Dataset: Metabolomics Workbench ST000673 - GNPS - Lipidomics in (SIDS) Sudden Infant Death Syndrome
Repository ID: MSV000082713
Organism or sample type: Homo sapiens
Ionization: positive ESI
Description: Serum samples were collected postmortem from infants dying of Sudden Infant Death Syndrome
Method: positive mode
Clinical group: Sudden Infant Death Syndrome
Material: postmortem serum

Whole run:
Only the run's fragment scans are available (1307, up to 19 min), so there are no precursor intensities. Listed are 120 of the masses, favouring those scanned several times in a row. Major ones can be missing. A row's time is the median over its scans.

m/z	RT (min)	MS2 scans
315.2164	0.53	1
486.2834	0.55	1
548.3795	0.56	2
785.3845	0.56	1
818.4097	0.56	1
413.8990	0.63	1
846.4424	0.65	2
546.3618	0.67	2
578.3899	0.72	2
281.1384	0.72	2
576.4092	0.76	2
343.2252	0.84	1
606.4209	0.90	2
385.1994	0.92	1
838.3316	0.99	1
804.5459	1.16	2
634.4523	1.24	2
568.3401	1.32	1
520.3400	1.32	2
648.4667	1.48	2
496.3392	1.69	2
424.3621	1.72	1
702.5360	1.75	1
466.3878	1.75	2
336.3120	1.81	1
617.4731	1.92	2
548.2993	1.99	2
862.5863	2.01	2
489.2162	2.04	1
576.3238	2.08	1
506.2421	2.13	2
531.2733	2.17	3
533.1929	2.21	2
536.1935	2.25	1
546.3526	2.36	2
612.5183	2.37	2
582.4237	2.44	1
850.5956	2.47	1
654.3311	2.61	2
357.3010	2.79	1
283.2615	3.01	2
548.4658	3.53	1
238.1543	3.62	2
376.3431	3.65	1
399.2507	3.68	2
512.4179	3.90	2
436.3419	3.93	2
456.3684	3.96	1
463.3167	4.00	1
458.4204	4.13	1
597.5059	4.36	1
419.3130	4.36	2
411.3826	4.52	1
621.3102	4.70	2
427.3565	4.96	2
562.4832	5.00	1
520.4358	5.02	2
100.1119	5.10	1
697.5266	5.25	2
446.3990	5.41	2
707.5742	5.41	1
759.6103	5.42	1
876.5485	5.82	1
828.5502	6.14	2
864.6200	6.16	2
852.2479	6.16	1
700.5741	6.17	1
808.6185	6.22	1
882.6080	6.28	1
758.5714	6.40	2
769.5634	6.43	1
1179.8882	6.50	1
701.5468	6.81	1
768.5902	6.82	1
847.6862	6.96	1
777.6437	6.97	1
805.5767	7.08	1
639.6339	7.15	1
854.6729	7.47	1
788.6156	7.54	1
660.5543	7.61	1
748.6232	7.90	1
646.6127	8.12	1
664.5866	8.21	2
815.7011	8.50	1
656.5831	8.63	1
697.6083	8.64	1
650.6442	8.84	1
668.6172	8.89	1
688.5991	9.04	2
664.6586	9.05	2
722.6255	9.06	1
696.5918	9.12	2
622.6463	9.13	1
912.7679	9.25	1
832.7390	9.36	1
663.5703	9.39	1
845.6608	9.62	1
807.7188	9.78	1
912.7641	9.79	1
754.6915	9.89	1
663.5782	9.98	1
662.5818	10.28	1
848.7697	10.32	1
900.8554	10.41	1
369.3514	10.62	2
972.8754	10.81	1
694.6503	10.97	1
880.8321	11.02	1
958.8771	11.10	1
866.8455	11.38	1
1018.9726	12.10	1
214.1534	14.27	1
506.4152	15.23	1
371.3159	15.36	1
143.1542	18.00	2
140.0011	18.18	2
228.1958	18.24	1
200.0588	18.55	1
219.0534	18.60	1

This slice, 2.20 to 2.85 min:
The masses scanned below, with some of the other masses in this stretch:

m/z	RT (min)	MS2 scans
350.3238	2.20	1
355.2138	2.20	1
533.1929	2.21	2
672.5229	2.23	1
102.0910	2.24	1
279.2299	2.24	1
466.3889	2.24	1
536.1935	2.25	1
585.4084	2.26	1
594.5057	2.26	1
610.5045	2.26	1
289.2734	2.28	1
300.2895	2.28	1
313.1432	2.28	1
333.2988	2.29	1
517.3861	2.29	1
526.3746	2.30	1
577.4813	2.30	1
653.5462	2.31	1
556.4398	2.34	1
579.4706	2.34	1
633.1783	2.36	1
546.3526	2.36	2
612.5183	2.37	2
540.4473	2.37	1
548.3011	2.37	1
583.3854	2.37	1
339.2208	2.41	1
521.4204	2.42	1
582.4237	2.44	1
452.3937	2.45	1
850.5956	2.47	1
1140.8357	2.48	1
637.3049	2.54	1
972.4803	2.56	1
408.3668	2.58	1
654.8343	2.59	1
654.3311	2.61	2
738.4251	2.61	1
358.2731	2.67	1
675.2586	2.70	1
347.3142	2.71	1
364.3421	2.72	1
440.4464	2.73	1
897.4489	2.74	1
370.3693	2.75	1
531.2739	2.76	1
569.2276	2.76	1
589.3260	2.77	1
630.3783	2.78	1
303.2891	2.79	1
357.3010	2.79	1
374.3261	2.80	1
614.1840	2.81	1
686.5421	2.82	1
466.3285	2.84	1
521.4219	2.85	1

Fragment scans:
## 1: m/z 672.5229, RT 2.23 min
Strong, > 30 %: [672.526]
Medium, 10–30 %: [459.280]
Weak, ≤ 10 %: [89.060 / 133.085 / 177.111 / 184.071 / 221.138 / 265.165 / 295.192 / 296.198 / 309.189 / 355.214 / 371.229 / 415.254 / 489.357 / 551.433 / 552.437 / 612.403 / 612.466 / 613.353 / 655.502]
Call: Likely formula C34H70O11 ([M+NH4]+, ion C34H74NO11+). Estimated probability 0.86. Likely class: Organooxygen compounds.
Peak formulas, by exact mass: 672.526 = C34H74NO11+ (precursor); 655.502 = C34H71O11+ (loss of NH3); 612.466 = C31H66NO10+ (loss of C3H8O); 552.437 = C33H60O6+•; 459.280 = C20H43O11+; 371.229 = C16H35O9+; 296.198 = C17H28O4+•; 295.192 = C20H25NO+•; 221.138 = C10H21O5+; 133.085 = C6H13O3+; 89.060 = C4H9O2+
Candidates for C34H70O11 [M+NH4]+, with the chance of each: CCCCCCCCCCCCCCOCCOCCOCCOCCOCCOCCOCCOCCOCCOCCO, p=0.35; CCCCCCCCCCCCC(C)OCCOCCOCCOCCOCCOCCOCCOCCOCCOCCO (in silico), p=0.05; something else, p=0.60

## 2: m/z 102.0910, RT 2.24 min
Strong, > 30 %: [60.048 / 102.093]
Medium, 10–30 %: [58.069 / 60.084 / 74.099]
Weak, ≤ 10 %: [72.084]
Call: Ion formula probably C5H12NO+.

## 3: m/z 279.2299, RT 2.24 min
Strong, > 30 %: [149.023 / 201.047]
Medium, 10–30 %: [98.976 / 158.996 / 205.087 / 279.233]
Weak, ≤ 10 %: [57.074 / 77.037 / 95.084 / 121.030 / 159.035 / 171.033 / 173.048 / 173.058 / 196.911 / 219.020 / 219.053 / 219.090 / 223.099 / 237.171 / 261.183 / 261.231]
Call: Ion formula probably C18H31O2+. May be an in-source fragment. Much of the strong signal is not assigned to this ion.

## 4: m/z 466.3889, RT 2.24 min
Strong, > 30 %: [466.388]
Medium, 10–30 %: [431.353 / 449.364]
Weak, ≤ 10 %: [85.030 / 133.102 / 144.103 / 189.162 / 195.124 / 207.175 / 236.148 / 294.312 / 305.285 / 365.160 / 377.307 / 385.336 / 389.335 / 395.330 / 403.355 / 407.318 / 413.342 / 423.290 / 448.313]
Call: The ion is C28H52NO4+. Estimated probability 1.00.
Peak formulas, by exact mass: 466.388 = C28H52NO4+ (precursor); 449.364 = C28H49O4+ (loss of NH3); 431.353 = C28H47O3+ (loss of H2O + NH3); 413.342 = C28H45O2+ (loss of 2 H2O + NH3); 407.318 = C25H43O4+ (loss of C3H9N); 403.355 = C27H47O2+ (loss of CH5NO2); 395.330 = C28H43O+; 377.307 = C24H41O3+ (loss of C4H11NO); 305.285 = C21H37O+; 207.175 = C14H23O+; 133.102 = C10H13+

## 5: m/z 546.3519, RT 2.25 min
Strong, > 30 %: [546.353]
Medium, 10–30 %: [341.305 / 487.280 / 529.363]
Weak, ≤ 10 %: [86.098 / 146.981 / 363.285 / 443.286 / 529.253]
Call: Probably LPC 18:0, C26H54NO7P, as [M+Na]+. Estimated probability 0.72.
Peak formulas, by exact mass: 546.353 = C26H54NNaO7P+ (precursor); 487.280 = C23H45NaO7P+ (loss of C3H9N); 341.305 = C21H41O3+

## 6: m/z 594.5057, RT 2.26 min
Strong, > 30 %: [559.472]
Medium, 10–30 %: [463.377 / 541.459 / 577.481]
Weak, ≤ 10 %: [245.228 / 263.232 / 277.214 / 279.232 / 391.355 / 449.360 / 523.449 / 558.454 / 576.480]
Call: Likely formula C36H64O5 ([M+NH4]+, ion C36H68NO5+). Estimated probability 0.84.
Peak formulas, by exact mass: 577.481 = C36H65O5+ (loss of NH3); 559.472 = C36H63O4+ (loss of H2O + NH3); 541.459 = C36H61O3+ (loss of 2 H2O + NH3); 523.449 = C36H59O2+; 463.377 = C29H51O4+; 449.360 = C28H49O4+

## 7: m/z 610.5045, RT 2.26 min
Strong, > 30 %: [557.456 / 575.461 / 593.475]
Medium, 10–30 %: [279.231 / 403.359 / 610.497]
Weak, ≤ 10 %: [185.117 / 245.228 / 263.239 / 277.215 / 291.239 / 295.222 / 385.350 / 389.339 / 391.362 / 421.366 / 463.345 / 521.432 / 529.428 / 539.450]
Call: Likely formula C36H64O6 ([M+NH4]+, ion C36H68NO6+). Estimated probability 0.98.
Peak formulas, by exact mass: 593.475 = C36H65O6+ (loss of NH3); 557.456 = C36H61O4+ (loss of 2 H2O + NH3); 403.359 = C27H47O2+; 279.231 = C18H31O2+

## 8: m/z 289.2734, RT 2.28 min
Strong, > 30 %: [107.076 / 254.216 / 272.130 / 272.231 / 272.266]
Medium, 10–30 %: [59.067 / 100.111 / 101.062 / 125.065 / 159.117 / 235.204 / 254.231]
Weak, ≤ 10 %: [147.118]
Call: No formula scored well. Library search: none.

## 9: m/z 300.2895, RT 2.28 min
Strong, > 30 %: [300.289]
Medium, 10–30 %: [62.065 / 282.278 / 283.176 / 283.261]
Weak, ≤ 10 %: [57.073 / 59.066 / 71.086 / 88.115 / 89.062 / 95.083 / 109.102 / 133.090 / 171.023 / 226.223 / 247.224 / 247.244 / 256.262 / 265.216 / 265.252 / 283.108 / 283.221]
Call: The ion is C18H38NO2+. A better scan would help confirm this.

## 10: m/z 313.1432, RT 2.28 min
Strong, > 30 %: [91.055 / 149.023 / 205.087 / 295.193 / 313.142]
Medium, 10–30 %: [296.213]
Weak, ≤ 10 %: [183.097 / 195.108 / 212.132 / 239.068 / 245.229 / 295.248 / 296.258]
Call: Likely Benzyl butyl phthalate, CCCCOC(=O)c1ccccc1C(=O)OCc1ccccc1 or a close isomer (C19H20O4, [M+H]+). Estimated probability 0.84. Likely class: Benzene and substituted derivatives. A better scan would help confirm this.
Peak formulas, by exact mass: 313.142 = C19H21O4+ (precursor); 205.087 = C12H13O3+; 149.023 = C8H5O3+; 91.055 = C7H7+

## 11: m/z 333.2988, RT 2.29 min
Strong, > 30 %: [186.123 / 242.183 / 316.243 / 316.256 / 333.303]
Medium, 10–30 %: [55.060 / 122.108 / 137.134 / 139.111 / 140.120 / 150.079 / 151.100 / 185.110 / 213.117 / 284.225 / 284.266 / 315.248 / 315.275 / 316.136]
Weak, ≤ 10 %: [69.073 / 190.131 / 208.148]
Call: Ion formula probably C19H41O4+. A better scan would help confirm this.

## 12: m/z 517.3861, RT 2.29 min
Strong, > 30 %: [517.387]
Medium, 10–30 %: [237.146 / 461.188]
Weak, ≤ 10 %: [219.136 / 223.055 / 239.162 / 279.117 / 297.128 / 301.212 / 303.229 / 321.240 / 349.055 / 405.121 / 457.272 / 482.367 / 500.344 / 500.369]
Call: Ion formula probably C30H54NaO5+. Estimated probability 0.54.
Peak formulas, by exact mass: 517.387 = C30H54NaO5+ (precursor); 321.240 = C18H34NaO3+; 303.229 = C18H32NaO2+; 239.162 = C12H24NaO3+; 237.146 = C12H22NaO3+; 219.136 = C12H20NaO2+

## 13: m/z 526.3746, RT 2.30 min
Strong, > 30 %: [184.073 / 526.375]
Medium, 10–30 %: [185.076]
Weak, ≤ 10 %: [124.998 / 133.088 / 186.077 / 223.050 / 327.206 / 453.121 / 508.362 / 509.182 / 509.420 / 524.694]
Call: Ion formula probably C26H55NO7P+. The selected precursor is its M+2 isotope peak. Estimated probability 0.80.

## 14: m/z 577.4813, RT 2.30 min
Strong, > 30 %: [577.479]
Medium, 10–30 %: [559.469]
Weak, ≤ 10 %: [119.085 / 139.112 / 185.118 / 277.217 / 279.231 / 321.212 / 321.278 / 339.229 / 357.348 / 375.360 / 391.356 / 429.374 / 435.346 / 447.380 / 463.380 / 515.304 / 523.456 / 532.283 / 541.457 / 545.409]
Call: Appears at about the same time as scan 6, and together they fit one molecule, C36H64O5, as [M+NH4]+ there and [M+H]+ here. From this scan alone: Small ions: 119.085 C9H11+. Formula candidates: C31H65N2O7+, score 0.30; C34H66NaO5+, score 0.10. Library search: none.

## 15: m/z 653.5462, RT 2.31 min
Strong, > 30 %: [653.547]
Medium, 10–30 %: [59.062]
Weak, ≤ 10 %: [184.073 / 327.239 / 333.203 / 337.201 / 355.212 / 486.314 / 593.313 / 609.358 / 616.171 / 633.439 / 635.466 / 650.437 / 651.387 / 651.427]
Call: Ion formula probably C38H73N2O6+. Another ion of the same compound would help confirm this.

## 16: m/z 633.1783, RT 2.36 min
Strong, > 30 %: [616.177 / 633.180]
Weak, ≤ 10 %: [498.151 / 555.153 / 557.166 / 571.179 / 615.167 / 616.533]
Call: Formula candidates: C23H38O18P+, score 0.68. Top candidate: [M+H]+ of C23H37O18P. If C23H38O18P+: assigned product ions: 571.179 C22H36O15P+, 557.166 C21H34O15P+. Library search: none.

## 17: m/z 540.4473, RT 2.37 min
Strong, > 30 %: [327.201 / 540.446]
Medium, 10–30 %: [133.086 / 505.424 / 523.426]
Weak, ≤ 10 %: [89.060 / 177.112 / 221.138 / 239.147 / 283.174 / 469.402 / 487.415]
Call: Likely formula C28H58O8 ([M+NH4]+, ion C28H62NO8+). Estimated probability 0.85.
Peak formulas, by exact mass: 540.446 = C28H62NO8+ (precursor); 327.201 = C14H31O8+
Candidates for C28H58O8 [M+NH4]+, with the chance of each: CCCCCCCCCCCCCCOCCOCCOCCOCCOCCOCCOCCO, p=0.26; CCCCCCCCCCCCC(C)OCCOCCOCCOCCOCCOCCOCCO (in silico), p=0.06; something else, p=0.68

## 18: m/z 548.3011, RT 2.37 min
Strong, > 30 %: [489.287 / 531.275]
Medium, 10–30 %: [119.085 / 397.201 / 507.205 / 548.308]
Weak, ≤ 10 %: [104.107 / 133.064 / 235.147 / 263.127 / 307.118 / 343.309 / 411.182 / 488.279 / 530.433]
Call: Ion formula probably C33H42NO6+. A better scan would help confirm this. Estimated probability 0.83.
Peak formulas, by exact mass: 531.275 = C33H39O6+ (loss of NH3); 489.287 = C31H39NO4+•; 488.279 = C31H38NO4+ (loss of C2H4O2); 411.182 = C24H27O6+; 397.201 = C24H29O5+; 307.118 = C16H19O6+; 263.127 = C15H19O4+; 119.085 = C9H11+

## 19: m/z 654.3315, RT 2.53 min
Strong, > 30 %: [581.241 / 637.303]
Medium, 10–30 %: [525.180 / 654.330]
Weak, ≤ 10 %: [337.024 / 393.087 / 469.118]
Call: Likely formula C33H50O8P2 ([M+NH4]+, ion C33H54NO8P2+). Estimated probability 0.78.
Peak formulas, by exact mass: 654.330 = C33H54NO8P2+ (precursor); 637.303 = C33H51O8P2+ (loss of NH3); 581.241 = C29H43O8P2+ (loss of C4H11N); 525.180 = C25H35O8P2+; 393.087 = C15H23O8P2+
Candidates for C33H50O8P2 [M+NH4]+, with the chance of each: CC(C)(C)c1ccc(OP2(=O)OCC3(CO2)COP(=O)(Oc2ccc(C(C)(C)C)cc2C(C)(C)C)OC3)c(C(C)(C)C)c1, p=0.60; something else, p=0.40

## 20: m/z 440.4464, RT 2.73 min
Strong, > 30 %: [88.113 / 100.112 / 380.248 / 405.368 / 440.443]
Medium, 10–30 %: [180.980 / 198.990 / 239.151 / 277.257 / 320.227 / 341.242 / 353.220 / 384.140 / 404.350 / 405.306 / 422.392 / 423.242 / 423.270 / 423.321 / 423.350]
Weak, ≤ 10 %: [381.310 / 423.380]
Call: Small ions: 100.112 C6H14N+. No formula scored well. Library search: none.

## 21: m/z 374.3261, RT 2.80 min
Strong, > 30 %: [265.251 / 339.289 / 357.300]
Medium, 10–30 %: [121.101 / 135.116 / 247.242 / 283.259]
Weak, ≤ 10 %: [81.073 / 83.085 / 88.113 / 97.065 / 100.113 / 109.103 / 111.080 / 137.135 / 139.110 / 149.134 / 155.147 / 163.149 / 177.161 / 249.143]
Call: Lipid MG 18:1 (C21H40O4, [M+NH4]+); chains and positions are not fixed. Estimated probability 0.90.
Peak formulas, by exact mass: 357.300 = C21H41O4+ (loss of NH3); 339.289 = C21H39O3+ (loss of H2O + NH3); 265.251 = C18H33O+; 247.242 = C18H31+; 135.116 = C10H15+; 121.101 = C9H13+; 111.080 = C7H11O+

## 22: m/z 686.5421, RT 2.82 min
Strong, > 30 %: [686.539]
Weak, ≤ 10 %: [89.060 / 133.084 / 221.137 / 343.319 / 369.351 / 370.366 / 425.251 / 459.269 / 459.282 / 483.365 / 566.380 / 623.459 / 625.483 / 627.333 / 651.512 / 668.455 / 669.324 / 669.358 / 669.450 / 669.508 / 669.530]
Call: Small ions: 89.060 C4H9O2+. No formula scored well. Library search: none.

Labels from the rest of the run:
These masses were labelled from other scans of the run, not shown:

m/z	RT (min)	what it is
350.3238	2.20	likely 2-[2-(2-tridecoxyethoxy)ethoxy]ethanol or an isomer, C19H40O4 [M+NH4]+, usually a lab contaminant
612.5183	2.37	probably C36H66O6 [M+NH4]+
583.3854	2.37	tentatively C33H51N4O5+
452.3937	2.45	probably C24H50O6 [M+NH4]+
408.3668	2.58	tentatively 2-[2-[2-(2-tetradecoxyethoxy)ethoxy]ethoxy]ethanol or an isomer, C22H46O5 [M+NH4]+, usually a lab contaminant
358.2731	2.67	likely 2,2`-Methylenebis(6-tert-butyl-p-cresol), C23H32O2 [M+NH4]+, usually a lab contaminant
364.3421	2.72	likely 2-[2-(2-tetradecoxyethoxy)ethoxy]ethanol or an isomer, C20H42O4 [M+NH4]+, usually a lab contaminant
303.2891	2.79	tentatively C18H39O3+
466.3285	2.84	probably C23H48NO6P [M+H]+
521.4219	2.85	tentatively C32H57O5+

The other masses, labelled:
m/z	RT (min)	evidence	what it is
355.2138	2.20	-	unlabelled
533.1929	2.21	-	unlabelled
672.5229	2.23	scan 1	probably C34H70O11 [M+NH4]+
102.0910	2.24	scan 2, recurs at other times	tentatively C5H12NO+ (perhaps background, or a peak's tail)
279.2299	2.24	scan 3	tentatively C18H31O2+ (the spectrum may be mixed)
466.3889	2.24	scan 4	C28H52NO4+
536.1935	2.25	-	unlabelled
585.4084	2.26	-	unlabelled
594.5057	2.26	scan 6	probably C36H64O5 [M+NH4]+
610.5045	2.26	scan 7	probably C36H64O6 [M+NH4]+
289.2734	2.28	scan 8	unlabelled
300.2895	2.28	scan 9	probably C18H38NO2+
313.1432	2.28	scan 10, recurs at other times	likely Benzyl butyl phthalate or an isomer, C19H20O4 [M+H]+, usually a lab contaminant (perhaps background, or a peak's tail)
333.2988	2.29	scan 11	tentatively C19H41O4+
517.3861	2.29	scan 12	tentatively C30H54NaO5+
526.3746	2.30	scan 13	perhaps an isotope peak of C26H55NO7P+
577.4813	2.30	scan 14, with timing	probably [M+H]+ of the molecule that gives 594.5057 (C36H64O5)
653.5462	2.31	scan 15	tentatively C38H73N2O6+
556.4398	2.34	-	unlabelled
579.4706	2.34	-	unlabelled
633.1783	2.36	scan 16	unlabelled
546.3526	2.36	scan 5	likely LPC 18:0, C26H54NO7P [M+Na]+
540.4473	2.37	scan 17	probably C28H58O8 [M+NH4]+
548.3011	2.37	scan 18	tentatively C33H42NO6+
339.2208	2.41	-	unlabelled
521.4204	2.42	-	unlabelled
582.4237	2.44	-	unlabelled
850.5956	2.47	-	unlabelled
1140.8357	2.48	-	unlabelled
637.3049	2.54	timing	probably [M+H]+ of the molecule that gives 654.3311 (C33H50O8P2)
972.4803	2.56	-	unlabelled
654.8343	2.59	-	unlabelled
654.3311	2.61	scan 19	probably C33H50O8P2 [M+NH4]+
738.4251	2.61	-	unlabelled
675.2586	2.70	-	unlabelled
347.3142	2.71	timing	probably [M+H]+ of the molecule that gives 364.3421 (likely 2-[2-(2-tetradecoxyethoxy)ethoxy]ethanol or an isomer), usually a lab contaminant
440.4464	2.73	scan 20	unlabelled
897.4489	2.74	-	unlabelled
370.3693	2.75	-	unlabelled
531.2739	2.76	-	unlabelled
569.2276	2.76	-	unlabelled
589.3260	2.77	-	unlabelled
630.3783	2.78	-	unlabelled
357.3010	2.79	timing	probably [M+H]+ of the molecule that gives 374.3261 (MG 18:1)
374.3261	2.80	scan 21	MG 18:1, C21H40O4 [M+NH4]+
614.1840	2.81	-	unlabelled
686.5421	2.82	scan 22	unlabelled

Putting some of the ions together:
- At 2.26 min, 2 masses probably come from one molecule, C36H64O5: 594.5057 [M+NH4]+ and 577.4813 [M+H]+.
- At 2.61 min, 2 masses probably come from one molecule, C33H50O8P2: 654.3311 [M+NH4]+ and 637.3049 [M+H]+.
- At 2.72 min, 2 masses probably come from one molecule, likely 2-[2-(2-tetradecoxyethoxy)ethoxy]ethanol or an isomer (C20H42O4), usually a lab contaminant: 364.3421 [M+NH4]+ and 347.3142 [M+H]+.
- At 2.80 min, 2 masses probably come from one molecule, MG 18:1 (C21H40O4): 374.3261 [M+NH4]+ and 357.3010 [M+H]+.